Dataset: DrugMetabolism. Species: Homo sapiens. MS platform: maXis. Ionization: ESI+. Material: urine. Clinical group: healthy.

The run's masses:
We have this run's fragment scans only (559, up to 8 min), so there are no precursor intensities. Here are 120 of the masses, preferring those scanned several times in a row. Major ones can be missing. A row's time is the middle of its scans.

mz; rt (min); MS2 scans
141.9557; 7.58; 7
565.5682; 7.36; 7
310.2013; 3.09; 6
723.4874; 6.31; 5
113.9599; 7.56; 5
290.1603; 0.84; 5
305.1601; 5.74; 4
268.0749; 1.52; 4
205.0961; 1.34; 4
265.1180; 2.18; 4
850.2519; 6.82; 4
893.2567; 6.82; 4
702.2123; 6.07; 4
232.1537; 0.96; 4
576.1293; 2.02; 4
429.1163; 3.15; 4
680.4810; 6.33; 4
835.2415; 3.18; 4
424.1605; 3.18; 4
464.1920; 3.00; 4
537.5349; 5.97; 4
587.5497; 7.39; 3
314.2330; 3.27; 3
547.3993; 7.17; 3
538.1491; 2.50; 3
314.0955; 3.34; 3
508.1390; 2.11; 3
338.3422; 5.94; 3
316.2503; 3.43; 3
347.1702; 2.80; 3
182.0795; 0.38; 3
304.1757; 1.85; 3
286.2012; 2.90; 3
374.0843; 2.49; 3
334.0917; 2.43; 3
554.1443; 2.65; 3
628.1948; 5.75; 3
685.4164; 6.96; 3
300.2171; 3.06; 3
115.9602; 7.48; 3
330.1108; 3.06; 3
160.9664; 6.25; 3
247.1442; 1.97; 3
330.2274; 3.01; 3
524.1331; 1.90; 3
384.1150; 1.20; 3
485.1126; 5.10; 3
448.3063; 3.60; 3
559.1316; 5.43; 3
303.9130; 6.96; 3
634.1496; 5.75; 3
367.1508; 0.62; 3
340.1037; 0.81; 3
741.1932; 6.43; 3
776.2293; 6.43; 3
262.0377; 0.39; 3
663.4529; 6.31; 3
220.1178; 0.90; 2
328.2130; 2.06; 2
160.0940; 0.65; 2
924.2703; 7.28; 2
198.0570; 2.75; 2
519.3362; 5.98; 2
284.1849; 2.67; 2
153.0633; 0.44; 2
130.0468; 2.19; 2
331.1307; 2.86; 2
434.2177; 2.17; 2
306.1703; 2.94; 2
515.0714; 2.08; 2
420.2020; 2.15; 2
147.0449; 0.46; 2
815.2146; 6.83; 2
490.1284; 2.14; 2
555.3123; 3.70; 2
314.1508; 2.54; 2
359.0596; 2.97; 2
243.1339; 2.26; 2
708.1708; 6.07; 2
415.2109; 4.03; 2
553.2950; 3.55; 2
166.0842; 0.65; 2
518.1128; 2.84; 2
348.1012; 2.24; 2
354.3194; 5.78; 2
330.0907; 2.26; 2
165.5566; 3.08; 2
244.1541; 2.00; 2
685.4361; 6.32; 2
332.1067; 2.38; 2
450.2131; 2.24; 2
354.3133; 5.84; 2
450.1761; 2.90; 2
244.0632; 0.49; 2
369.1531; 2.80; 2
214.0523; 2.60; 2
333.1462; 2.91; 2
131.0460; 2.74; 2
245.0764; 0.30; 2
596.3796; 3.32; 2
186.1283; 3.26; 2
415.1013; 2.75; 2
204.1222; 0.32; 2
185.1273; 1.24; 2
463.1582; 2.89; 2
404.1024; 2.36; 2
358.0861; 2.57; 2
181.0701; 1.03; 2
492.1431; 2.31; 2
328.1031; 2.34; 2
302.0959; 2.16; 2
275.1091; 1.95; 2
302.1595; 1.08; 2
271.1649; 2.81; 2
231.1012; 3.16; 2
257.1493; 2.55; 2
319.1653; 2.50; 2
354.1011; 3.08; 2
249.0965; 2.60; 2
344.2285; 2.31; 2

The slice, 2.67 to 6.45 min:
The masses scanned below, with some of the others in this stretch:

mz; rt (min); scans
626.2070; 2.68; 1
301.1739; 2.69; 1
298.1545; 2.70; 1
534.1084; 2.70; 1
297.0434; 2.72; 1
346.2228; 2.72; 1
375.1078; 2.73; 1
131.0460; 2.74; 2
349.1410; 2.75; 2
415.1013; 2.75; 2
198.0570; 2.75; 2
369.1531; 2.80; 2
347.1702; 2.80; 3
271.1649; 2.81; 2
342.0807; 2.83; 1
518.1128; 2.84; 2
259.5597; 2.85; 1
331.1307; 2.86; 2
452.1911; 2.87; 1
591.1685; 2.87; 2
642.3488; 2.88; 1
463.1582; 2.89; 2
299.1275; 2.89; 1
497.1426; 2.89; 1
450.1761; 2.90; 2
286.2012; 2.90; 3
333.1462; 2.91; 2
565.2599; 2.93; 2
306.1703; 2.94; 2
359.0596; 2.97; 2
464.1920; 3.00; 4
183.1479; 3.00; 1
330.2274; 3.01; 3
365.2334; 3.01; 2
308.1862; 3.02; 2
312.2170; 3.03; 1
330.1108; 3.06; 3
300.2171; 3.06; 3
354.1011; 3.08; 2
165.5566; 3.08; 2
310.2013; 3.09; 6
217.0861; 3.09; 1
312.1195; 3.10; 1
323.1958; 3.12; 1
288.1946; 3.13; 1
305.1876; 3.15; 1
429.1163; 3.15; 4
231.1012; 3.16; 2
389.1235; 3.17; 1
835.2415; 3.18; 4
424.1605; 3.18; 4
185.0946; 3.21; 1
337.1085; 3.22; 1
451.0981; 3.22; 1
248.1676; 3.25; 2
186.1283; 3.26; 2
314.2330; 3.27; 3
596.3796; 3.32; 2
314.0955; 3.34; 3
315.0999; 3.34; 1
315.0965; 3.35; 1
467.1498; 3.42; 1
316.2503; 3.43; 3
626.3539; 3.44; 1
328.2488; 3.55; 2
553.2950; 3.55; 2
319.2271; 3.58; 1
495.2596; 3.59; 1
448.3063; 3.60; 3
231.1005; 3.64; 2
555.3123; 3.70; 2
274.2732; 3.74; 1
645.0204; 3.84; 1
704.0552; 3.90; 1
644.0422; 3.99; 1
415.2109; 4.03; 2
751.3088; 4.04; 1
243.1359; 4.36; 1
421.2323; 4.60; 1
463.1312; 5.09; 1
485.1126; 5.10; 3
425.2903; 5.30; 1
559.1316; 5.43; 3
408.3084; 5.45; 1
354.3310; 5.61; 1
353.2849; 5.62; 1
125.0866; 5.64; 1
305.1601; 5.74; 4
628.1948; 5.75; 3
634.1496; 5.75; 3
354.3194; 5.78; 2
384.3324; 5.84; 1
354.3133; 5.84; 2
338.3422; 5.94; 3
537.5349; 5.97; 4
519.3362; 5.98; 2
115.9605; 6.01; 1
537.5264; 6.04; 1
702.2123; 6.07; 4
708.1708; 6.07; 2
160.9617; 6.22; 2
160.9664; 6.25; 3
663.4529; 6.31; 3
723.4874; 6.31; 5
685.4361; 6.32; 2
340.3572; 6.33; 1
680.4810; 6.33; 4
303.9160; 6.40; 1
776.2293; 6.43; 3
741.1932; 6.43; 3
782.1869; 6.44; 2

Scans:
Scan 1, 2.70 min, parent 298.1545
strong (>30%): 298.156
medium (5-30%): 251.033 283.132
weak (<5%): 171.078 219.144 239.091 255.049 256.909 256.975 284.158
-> Ion formula probably C17H20N3O2+.

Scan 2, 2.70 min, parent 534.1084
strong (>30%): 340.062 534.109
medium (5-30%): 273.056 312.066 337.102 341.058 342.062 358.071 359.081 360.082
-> Ranked ion formulas (unconfirmed): C24H24NO11S+, score 0.11. Neutral losses: C6H8O6 to 358.071.

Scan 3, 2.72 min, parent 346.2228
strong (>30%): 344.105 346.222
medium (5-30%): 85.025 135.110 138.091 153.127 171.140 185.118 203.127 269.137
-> Composition C17H32NO6+; not identified further. A better scan would help confirm this.

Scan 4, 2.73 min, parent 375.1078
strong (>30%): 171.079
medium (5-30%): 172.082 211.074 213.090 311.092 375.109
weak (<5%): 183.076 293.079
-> Ion formula probably C19H19O8+. Confidence 0.67.
Peak formulas, by exact mass:
m/z 171.079 C12H11O+
m/z 211.074 C14H11O2+
m/z 213.090 C14H13O2+
m/z 293.079 C18H13O4+
m/z 311.092 C18H15O5+
m/z 375.109 precursor

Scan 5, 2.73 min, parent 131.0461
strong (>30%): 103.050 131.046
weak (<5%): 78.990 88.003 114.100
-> Ion C4H7N2O3+, likely [M+H]+ of C4H6N2O3; structure open. A better scan would help confirm this. Confidence 0.80.
Peak formulas, by exact mass:
m/z 88.003 C2H2NO3+
m/z 103.050 C3H7N2O2+
m/z 131.046 precursor

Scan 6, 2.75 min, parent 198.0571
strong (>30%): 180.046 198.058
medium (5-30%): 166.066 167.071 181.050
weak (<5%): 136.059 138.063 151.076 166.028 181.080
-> Ion formula probably C9H12NO2S+. Confidence 0.50.
Peak formulas, by exact mass:
m/z 151.076 C9H11O2+
m/z 180.046 C9H10NOS+
m/z 198.058 precursor

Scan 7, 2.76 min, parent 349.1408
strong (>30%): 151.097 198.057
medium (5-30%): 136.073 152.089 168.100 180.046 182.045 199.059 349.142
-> Ion formula probably C20H22NaO4+. This ion alone may not settle the call. Some main peaks are unassigned, so the spectrum may be mixed.

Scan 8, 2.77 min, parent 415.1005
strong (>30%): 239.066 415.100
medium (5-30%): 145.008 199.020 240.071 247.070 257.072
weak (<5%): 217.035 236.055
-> Ion C19H20NaO9+, likely [M+Na]+ of C19H20O9; structure open. This ion alone may not settle the call. Confidence 0.87.
Peak formulas, by exact mass:
m/z 199.020 C6H8NaO6+
m/z 217.035 C8H9O7+
m/z 239.066 C13H12NaO3+
m/z 247.070 C15H12NaO2+
m/z 415.100 precursor

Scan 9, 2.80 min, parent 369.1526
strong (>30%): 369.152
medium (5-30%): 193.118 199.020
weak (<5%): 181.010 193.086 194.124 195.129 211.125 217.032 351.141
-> Ion C16H26NaO8+, likely [M+Na]+ of C16H26O8; structure open. Confidence 0.89.
Peak formulas, by exact mass:
m/z 181.010 C6H6NaO5+
m/z 193.086 C11H13O3+
m/z 193.118 C10H18NaO2+
m/z 199.020 C6H8NaO6+
m/z 351.141 C16H24NaO7+
m/z 369.152 precursor

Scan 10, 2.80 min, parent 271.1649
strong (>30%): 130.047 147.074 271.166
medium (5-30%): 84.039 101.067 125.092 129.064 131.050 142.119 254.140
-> Composition C13H23N2O4+; not identified further. A better scan would help confirm this.

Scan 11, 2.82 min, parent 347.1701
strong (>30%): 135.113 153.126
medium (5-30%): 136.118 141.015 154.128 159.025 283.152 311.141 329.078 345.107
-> Elutes with scan 9, and together they fit one molecule, C16H26O8, as [M+Na]+ there and [M+H]+ here. So this ion is probably C16H27O8+.

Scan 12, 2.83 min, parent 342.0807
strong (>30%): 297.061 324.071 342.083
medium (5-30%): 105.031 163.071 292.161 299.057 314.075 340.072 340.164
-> Ranked ion formulas (unconfirmed): C9H21NNaO9S+, score 0.20. Neutral losses: H2O to 324.071.

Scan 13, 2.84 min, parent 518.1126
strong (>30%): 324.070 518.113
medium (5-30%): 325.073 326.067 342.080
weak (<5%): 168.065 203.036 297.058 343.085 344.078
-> Tentatively 1-hydroxymidazolam beta-glucuronide, O=C(O)C1OC(OCc2ncc3n2-c2ccc(Cl)cc2C(c2ccccc2F)=NC3)C(O)C(O)C1O or a related isomer (C24H21ClFN3O7, [M+H]+). Confidence 0.67. Class: Benzodiazepines.
Peak formulas, by exact mass:
m/z 297.058 C17H11ClFN2+
m/z 342.080 C18H14ClFN3O+
m/z 518.113 precursor

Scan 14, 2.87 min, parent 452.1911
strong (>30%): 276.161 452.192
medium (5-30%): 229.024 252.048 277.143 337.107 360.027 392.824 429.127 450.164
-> Ion formula probably C22H30NO9+. A better scan would help confirm this.

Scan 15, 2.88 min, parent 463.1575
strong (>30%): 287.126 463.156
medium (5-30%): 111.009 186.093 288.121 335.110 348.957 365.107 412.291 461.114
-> Ion formula probably C21H28NaO10+.

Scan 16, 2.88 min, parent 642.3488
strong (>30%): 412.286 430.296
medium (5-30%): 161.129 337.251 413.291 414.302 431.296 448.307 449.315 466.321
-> Tentatively CC(CCC(=O)NCC(=O)O)C1CCC2C3C(O)CC4CC(OC5OC(C(=O)O)C(O)C(O)C5O)CCC4(C)C3CC(O)C12C or a related isomer (C32H51NO12, [M+H]+). Confidence 0.51. Class: Steroids and steroid derivatives.
Peak formulas, by exact mass:
m/z 337.251 C24H33O+
m/z 414.302 C26H40NO3+
m/z 430.296 C26H40NO4+
m/z 448.307 C26H42NO5+
Structure candidates for C32H51NO12 [M+H]+, most likely first:
CC(CCC(=O)NCC(=O)O)C1CCC2C3C(O)CC4CC(OC5OC(C(=O)O)C(O)C(O)C5O)CCC4(C)C3CC(O)C12C 0.24
CC(CCC(=O)NCC(=O)O)C1CCC2C3CCC4CC(OC5OC(C(=O)O)C(O)C(O)C5O)CC(O)C4(C)C3CC(O)C12C 0.09
not listed 0.67

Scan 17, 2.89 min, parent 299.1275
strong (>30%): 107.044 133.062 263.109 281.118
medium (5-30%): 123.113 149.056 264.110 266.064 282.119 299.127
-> [M+H]+ of C18H18O4; best candidate, uncertain: Enterolactone, O=C1OCC(Cc2cccc(O)c2)C1Cc1cccc(O)c1. Some main peaks are unassigned, so the spectrum may be mixed.

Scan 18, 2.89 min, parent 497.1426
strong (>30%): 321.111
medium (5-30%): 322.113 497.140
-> Ion C24H26NaO10+, likely [M+Na]+ of C24H26O10; structure open. Confidence 0.86. Class: Lignan glycosides. This ion alone may not settle the call.

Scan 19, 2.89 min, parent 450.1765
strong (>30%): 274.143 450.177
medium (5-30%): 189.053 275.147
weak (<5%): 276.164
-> Ion C22H28NO9+, likely [M+H]+ of C22H27NO9; structure open. Confidence 0.93. Class: Organooxygen compounds.
Peak formulas, by exact mass:
m/z 189.053 C11H9O3+
m/z 274.143 C16H20NO3+
m/z 450.177 precursor
Structure candidates for C22H27NO9 [M+H]+, most likely first:
O=C(O)C1OC(Oc2cc(C=CC=CC(=O)N3CCCCC3)ccc2O)C(O)C(O)C1O 0.17
O=C(O)C1OC(Oc2ccc(C=CC=CC(=O)N3CCCCC3)cc2O)C(O)C(O)C1O (in silico) 0.06
not listed 0.77

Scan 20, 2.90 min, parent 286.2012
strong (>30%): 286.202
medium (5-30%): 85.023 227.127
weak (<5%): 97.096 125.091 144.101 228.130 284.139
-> Composition C15H28NO4+; not identified further. A better scan would help confirm this.

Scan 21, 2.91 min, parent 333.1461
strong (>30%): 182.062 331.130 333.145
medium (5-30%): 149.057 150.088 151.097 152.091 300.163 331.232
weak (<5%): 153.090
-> Ranked ion formulas (unconfirmed): C14H25N2O5S+, score 0.23.

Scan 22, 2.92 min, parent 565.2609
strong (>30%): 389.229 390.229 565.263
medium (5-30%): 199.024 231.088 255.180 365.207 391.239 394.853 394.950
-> Composition C27H42NaO11+; not identified further. Confidence 0.93.
Peak formulas, by exact mass:
m/z 199.024 C8H7O6+
m/z 565.263 precursor

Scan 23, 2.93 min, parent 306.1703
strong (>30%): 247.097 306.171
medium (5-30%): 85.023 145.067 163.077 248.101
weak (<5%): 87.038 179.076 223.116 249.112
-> Composition C17H24NO4+; not identified further. A better scan would help confirm this.

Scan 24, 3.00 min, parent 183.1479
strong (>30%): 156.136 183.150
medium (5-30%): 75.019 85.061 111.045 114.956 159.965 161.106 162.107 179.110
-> Ion C10H19N2O+, likely [M+H]+ of C10H18N2O; structure open. A better scan would help confirm this. Confidence 0.91.
Peak formulas, by exact mass:
m/z 156.136 C9H18NO+
m/z 183.150 precursor

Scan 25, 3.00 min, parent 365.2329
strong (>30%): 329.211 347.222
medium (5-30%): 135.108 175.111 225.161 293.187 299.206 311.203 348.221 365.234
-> Composition C21H33O5+; not identified further. Confidence 0.99.
Peak formulas, by exact mass:
m/z 175.111 C12H15O+
m/z 293.187 C21H25O+
m/z 329.211 C21H29O3+
m/z 347.222 C21H31O4+
m/z 365.234 precursor
Structure candidates for C21H32O5 [M+H]+, most likely first:
Tetrahydrocortisone, CC12CCC(O)CC1CCC1C2C(=O)CC2(C)C1CCC2(O)C(=O)CO 0.11
not listed 0.89

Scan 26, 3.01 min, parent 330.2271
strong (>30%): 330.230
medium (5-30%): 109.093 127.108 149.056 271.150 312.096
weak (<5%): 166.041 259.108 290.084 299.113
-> Composition C17H32NO5+; not identified further. A better scan would help confirm this.

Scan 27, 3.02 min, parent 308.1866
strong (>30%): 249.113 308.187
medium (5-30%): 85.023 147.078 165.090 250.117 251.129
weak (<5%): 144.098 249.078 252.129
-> Composition C17H26NO4+; not identified further. Confidence 0.92.
Peak formulas, by exact mass:
m/z 147.078 C10H11O+
m/z 165.090 C10H13O2+
m/z 249.113 C14H17O4+
m/z 308.187 precursor

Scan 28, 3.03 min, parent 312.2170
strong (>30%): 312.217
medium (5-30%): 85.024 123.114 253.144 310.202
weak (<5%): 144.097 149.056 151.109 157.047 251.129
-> Ion formula probably C17H30NO4+.

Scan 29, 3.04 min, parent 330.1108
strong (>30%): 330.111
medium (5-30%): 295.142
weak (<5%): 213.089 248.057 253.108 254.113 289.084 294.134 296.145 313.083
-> Ion formula probably C16H17ClN5O+. Confidence 0.63.
Peak formulas, by exact mass:
m/z 248.057 C12H11ClN3O+
m/z 253.108 C14H13N4O+
m/z 289.084 C14H14ClN4O+
m/z 294.134 C16H16N5O+
m/z 313.083 C16H14ClN4O+
m/z 330.111 precursor

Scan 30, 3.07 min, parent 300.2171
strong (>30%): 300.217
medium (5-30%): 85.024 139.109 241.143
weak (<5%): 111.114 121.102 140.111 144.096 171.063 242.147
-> Ion formula probably C16H30NO4+. A better scan would help confirm this.

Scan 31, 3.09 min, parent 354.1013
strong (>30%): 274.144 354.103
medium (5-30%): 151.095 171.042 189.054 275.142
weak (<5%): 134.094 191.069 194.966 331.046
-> Ion C16H20NO6S+, likely [M+H]+ of C16H19NO6S; structure open. A better scan would help confirm this. Confidence 0.90.
Peak formulas, by exact mass:
m/z 134.094 C9H12N+
m/z 151.095 C6H15O4+
m/z 171.042 C11H7O2+
m/z 189.054 C11H9O3+
m/z 191.069 C11H11O3+
m/z 274.144 C16H20NO3+
m/z 354.103 precursor
Structure candidates for C16H19NO6S [M+H]+, most likely first:
O=C(C=CC=Cc1ccc(OS(=O)(=O)O)c(O)c1)N1CCCCC1 (in silico) 0.07
O=C(C=CC=Cc1ccc(O)c(OS(=O)(=O)O)c1)N1CCCCC1 (in silico) 0.07
not listed 0.86

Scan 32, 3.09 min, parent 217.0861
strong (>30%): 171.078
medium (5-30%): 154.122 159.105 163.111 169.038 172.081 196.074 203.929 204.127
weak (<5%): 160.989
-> Ion formula probably C13H13O3+. Confidence 0.55.
Peak formulas, by exact mass:
m/z 171.078 C12H11O+
Structure candidates for C13H12O3 [M+H]+, most likely first:
O-desmethyl-naproxen, CC(C(=O)O)c1ccc2cc(O)ccc2c1 0.23
not listed 0.77

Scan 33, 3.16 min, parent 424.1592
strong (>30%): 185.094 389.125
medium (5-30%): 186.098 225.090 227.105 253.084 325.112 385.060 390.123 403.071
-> Ion C20H26NO9+, likely [M+NH4]+ of C20H22O9; structure open. Confidence 0.90.
Peak formulas, by exact mass:
m/z 185.094 C13H13O+
m/z 225.090 C15H13O2+
m/z 227.105 C15H15O2+
m/z 389.125 C20H21O8+
Structure candidates for C20H22O9 [M+NH4]+, most likely first:
Naproxen Glucuronide, COc1ccc2cc(C(C)C(=O)OC3OC(C(=O)O)C(O)C(O)C3O)ccc2c1 0.55
COc1ccc2cc(C(C)C(=O)OC3C(C(=O)O)OC(O)C(O)C3O)ccc2c1 0.04
not listed 0.41

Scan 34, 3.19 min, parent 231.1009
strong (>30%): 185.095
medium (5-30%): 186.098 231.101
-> Composition C14H15O3+; not identified further. Confidence 1.00. Class: Naphthalenes.
Peak formulas, by exact mass:
m/z 185.095 C13H13O+
m/z 231.101 precursor

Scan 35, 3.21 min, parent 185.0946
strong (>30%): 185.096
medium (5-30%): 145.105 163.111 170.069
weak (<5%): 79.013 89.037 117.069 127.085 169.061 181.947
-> Composition C13H13O+; not identified further. Possibly formed in the source.

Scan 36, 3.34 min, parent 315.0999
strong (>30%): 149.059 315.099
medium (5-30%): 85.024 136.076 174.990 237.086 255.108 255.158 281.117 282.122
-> Composition C19H16NaO3+; not identified further. This ion alone may not settle the call.

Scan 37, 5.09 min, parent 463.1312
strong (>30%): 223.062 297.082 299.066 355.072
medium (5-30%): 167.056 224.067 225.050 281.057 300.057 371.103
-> Reads as siloxane background ion. Confidence 0.93.

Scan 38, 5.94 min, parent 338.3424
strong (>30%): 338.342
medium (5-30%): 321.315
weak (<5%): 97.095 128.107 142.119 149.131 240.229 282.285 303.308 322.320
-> Tentatively the lipid FA 22:1 amide (C22H43NO, [M+H]+). Confidence 0.58.
Peak formulas, by exact mass:
m/z 128.107 C7H14NO+
m/z 149.131 C11H17+
m/z 240.229 C15H30NO+
m/z 321.315 C22H41O+
m/z 338.342 precursor

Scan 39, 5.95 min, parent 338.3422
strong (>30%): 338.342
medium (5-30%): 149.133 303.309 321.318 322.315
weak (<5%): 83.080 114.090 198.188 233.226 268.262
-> Ion formula probably C22H44NO+.

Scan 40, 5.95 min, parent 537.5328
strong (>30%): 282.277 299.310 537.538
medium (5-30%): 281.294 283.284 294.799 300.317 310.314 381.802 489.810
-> Tentatively N-[2-(hexadecanoylamino)ethyl]hexadecanamide, CCCCCCCCCCCCCCCC(=O)NCCNC(=O)CCCCCCCCCCCCCCC or a related isomer (C34H68N2O2, [M+H]+). Confidence 0.63. Class: Fatty Acyls. A better scan would help confirm this.
Peak formulas, by exact mass:
m/z 281.294 C18H37N2+
m/z 282.277 C18H36NO+
m/z 537.538 precursor

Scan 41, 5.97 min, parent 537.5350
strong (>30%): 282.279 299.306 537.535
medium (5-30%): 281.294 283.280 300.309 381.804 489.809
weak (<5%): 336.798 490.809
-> Tentatively N-[2-(hexadecanoylamino)ethyl]hexadecanamide, CCCCCCCCCCCCCCCC(=O)NCCNC(=O)CCCCCCCCCCCCCCC or a related isomer (C34H68N2O2, [M+H]+). Confidence 0.63. Class: Fatty Acyls. A better scan would help confirm this.
Peak formulas, by exact mass:
m/z 281.294 C18H37N2+
m/z 282.279 C18H36NO+
m/z 299.306 C18H39N2O+
m/z 537.535 precursor

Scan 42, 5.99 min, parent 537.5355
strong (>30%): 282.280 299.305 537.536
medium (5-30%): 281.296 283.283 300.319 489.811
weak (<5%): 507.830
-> Tentatively N-[2-(hexadecanoylamino)ethyl]hexadecanamide, CCCCCCCCCCCCCCCC(=O)NCCNC(=O)CCCCCCCCCCCCCCC or a related isomer (C34H68N2O2, [M+H]+). Confidence 0.64. Class: Fatty Acyls.
Peak formulas, by exact mass:
m/z 281.296 C18H37N2+
m/z 282.280 C18H36NO+
m/z 299.305 C18H39N2O+
m/z 537.536 precursor

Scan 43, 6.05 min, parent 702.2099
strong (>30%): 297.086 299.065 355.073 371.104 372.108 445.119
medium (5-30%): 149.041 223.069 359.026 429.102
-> Reads as siloxane background ion. A better scan would help confirm this. Confidence 0.93.

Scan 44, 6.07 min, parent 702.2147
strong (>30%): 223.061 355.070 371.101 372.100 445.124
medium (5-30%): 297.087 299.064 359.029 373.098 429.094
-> Reads as siloxane background ion. Confidence 0.95.

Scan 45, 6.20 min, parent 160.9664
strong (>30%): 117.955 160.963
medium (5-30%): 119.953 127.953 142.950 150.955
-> Reads as inorganic or metal-containing ion. A better scan would help confirm this. Confidence 0.76.

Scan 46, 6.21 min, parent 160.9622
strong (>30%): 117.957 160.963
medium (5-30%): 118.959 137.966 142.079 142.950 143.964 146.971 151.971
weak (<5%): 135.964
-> Reads as metal adduct ion. Confidence 0.51.

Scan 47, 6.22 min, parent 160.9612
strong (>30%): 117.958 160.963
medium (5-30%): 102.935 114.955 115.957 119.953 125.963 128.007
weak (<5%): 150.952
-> Reads as inorganic or metal-containing ion. A better scan would help confirm this. Confidence 0.74.

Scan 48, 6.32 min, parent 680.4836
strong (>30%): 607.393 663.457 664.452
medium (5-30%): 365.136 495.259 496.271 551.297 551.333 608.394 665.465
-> Ion formula probably C42H67NO4P+. Confidence 0.84. Class: Organic phosphoric acids and derivatives. A better scan would help confirm this.
Peak formulas, by exact mass:
m/z 495.259 C30H40O4P+
m/z 607.393 C38H56O4P+
m/z 663.457 C42H64O4P+
m/z 664.452 C41H63NO4P+

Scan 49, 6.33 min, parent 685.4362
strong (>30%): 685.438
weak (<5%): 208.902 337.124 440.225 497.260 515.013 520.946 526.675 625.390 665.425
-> Composition C42H63NaO4P+; not identified further. This ion alone may not settle the call.

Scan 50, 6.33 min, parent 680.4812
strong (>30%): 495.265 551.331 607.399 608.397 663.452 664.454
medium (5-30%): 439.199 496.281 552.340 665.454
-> [M+NH4]+ of C42H63O4P; best candidate, uncertain: Tris(2,4-di-tert-butylphenyl)phosphate, CC(C)(C)c1ccc(OP(=O)(Oc2ccc(C(C)(C)C)cc2C(C)(C)C)Oc2ccc(C(C)(C)C)cc2C(C)(C)C)c(C(C)(C)C)c1. A better scan would help confirm this. Confidence 0.58.
Peak formulas, by exact mass:
m/z 439.199 C26H32O4P+
m/z 495.265 C30H40O4P+
m/z 551.331 C34H48O4P+
m/z 663.452 C42H64O4P+
Structure candidates for C42H63O4P [M+NH4]+, most likely first:
Tris(2,4-di-tert-butylphenyl)phosphate, CC(C)(C)c1ccc(OP(=O)(Oc2ccc(C(C)(C)C)cc2C(C)(C)C)Oc2ccc(C(C)(C)C)cc2C(C)(C)C)c(C(C)(C)C)c1 0.58
not listed 0.42

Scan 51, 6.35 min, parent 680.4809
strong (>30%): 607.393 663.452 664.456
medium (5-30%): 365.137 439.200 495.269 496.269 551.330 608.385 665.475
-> [M+NH4]+ of C42H63O4P; best candidate, uncertain: Tris(2,4-di-tert-butylphenyl)phosphate, CC(C)(C)c1ccc(OP(=O)(Oc2ccc(C(C)(C)C)cc2C(C)(C)C)Oc2ccc(C(C)(C)C)cc2C(C)(C)C)c(C(C)(C)C)c1. Confidence 0.63.
Peak formulas, by exact mass:
m/z 439.200 C26H32O4P+
m/z 495.269 C30H40O4P+
m/z 551.330 C34H48O4P+
m/z 607.393 C38H56O4P+
m/z 608.385 C37H55NO4P+
m/z 663.452 C42H64O4P+
Structure candidates for C42H63O4P [M+NH4]+, most likely first:
Tris(2,4-di-tert-butylphenyl)phosphate, CC(C)(C)c1ccc(OP(=O)(Oc2ccc(C(C)(C)C)cc2C(C)(C)C)Oc2ccc(C(C)(C)C)cc2C(C)(C)C)c(C(C)(C)C)c1 0.63
not listed 0.37

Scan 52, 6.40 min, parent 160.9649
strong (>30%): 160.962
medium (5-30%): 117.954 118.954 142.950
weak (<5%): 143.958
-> Reads as inorganic or metal-containing ion. Confidence 0.80.

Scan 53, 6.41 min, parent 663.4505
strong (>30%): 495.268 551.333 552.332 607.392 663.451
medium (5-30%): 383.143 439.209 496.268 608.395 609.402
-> Comes out with scan 50, and the two masses fit one molecule, C42H63O4P, as [M+NH4]+ there and [M+H]+ here. [M+H]+, C42H63O4P, CC(C)(C)c1ccc(OP(=O)(Oc2ccc(C(C)(C)C)cc2C(C)(C)C)Oc2ccc(C(C)(C)C)cc2C(C)(C)C)c(C(C)(C)C)c1, Tris(2,4-di-tert-butylphenyl)phosphate [level 2]. Compound class: Organic acids and derivatives / Organic phosphoric acids and derivatives.
Peak formulas, by exact mass:
m/z 495.268 C30H40O4P+
m/z 607.392 C38H56O4P+
m/z 609.402 C38H58O4P+
m/z 663.451 precursor

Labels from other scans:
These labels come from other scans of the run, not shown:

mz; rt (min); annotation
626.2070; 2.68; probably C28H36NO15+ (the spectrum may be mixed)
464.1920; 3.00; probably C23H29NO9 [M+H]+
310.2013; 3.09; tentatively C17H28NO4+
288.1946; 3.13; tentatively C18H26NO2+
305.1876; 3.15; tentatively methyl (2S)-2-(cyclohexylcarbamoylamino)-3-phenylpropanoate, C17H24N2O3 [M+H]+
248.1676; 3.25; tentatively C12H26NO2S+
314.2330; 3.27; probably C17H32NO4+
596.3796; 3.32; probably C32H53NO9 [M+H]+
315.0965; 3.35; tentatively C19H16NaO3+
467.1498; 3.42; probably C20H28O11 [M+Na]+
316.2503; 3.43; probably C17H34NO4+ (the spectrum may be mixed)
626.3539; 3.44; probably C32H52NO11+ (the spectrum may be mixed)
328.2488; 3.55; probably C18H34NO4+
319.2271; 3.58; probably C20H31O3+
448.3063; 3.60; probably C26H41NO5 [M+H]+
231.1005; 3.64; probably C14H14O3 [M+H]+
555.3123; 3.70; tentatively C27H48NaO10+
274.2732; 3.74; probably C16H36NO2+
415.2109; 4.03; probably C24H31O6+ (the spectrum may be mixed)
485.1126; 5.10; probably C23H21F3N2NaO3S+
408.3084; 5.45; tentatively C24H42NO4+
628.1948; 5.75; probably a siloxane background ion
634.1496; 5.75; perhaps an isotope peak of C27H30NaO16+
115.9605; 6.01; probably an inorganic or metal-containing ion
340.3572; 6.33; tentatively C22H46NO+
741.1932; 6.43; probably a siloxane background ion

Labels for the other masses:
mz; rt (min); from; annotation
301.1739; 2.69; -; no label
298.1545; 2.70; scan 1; tentatively C17H20N3O2+
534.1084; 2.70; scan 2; no label
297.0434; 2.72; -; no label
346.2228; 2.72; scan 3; probably C17H32NO6+
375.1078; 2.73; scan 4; tentatively C19H19O8+
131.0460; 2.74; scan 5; probably C4H6N2O3 [M+H]+
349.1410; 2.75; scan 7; tentatively C20H22NaO4+ (the spectrum may be mixed)
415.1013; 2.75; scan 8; probably C19H20O9 [M+Na]+
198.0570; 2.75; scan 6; tentatively C9H12NO2S+
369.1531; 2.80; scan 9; probably C16H26O8 [M+Na]+
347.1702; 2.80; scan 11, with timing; probably [M+H]+ of the molecule that gives 369.1531 (C16H26O8)
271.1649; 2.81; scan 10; probably C13H23N2O4+
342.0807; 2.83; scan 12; no label
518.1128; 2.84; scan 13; tentatively 1-hydroxymidazolam beta-glucuronide or an isomer, C24H21ClFN3O7 [M+H]+
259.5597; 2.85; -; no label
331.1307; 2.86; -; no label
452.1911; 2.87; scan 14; tentatively C22H30NO9+
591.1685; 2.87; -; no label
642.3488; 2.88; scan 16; tentatively CC(CCC(=O)NCC(=O)O)C1CCC2C3C(O)CC4CC(OC5OC(C(=O)O)C(O)C(O)C5O)CCC4(C)C3CC(O)C12C or an isomer, C32H51NO12 [M+H]+
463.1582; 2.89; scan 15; tentatively C21H28NaO10+
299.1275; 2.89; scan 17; tentatively Enterolactone, C18H18O4 [M+H]+ (the spectrum may be mixed)
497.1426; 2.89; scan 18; probably C24H26O10 [M+Na]+
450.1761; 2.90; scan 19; probably C22H27NO9 [M+H]+
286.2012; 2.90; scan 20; probably C15H28NO4+
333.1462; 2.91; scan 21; no label
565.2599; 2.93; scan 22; C27H42NaO11+
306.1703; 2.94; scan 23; probably C17H24NO4+
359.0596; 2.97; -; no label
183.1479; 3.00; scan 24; probably C10H18N2O [M+H]+
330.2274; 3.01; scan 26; probably C17H32NO5+
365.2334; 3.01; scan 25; C21H33O5+
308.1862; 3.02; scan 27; C17H26NO4+
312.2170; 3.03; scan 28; tentatively C17H30NO4+
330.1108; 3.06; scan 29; tentatively C16H17ClN5O+
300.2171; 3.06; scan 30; tentatively C16H30NO4+
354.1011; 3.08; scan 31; probably C16H19NO6S [M+H]+
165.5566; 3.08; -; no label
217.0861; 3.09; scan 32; tentatively C13H13O3+
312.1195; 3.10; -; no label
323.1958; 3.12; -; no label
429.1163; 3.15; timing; probably [M+Na]+ of the molecule that gives 424.1605 (C20H22O9)
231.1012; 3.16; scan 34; C14H15O3+
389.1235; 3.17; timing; probably [M+H-H2O]+ of the molecule that gives 424.1605 (C20H22O9)
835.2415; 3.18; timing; probably [2M+Na]+ of the molecule that gives 424.1605 (C20H22O9)
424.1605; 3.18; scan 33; probably C20H22O9 [M+NH4]+
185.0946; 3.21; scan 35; probably C13H13O+
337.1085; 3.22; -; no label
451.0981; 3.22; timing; probably [M+2Na-H]+ of the molecule that gives 424.1605 (C20H22O9)
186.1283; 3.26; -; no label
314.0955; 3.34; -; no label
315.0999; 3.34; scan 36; probably C19H16NaO3+
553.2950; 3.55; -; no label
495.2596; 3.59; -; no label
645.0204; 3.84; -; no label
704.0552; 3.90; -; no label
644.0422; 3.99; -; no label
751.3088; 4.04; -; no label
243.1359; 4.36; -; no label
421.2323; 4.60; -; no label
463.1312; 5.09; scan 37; probably a siloxane background ion
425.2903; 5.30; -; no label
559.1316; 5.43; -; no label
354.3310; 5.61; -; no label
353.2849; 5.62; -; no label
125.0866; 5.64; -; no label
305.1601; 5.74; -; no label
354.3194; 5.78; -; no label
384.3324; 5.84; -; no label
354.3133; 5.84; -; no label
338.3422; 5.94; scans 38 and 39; tentatively FA 22:1 amide, C22H43NO [M+H]+, usually a lab contaminant
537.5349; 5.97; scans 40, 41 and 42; tentatively N-[2-(hexadecanoylamino)ethyl]hexadecanamide or an isomer, C34H68N2O2 [M+H]+, usually a lab contaminant
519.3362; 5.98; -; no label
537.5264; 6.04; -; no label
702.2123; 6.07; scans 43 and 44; probably a siloxane background ion
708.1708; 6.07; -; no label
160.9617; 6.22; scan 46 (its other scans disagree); probably a metal adduct ion
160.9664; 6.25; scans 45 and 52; probably an inorganic or metal-containing ion
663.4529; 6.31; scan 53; putatively Tris(2,4-di-tert-butylphenyl)phosphate, C42H63O4P [M+H]+, usually a lab contaminant
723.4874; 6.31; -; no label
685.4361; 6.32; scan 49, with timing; probably [M+Na]+ of the molecule that gives 663.4529 (putatively Tris(2,4-di-tert-butylphenyl)phosphate), usually a lab contaminant
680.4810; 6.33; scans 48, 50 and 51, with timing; probably [M+NH4]+ of the molecule that gives 663.4529 (putatively Tris(2,4-di-tert-butylphenyl)phosphate), usually a lab contaminant
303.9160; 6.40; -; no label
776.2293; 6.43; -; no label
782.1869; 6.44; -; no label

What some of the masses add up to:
- At 2.80 min, 2 masses probably come from one molecule, C16H26O8: 369.1531 [M+Na]+ and 347.1702 [M+H]+.
- At 3.18 min, 5 masses probably come from one molecule, C20H22O9: 424.1605 [M+NH4]+, 429.1163 [M+Na]+, 389.1235 [M+H-H2O]+, 451.0981 [M+2Na-H]+ and 835.2415 [2M+Na]+.
- At 6.31 min, 3 masses probably come from one molecule, putatively Tris(2,4-di-tert-butylphenyl)phosphate (C42H63O4P), usually a lab contaminant: 663.4529 [M+H]+, 685.4361 [M+Na]+ and 680.4810 [M+NH4]+.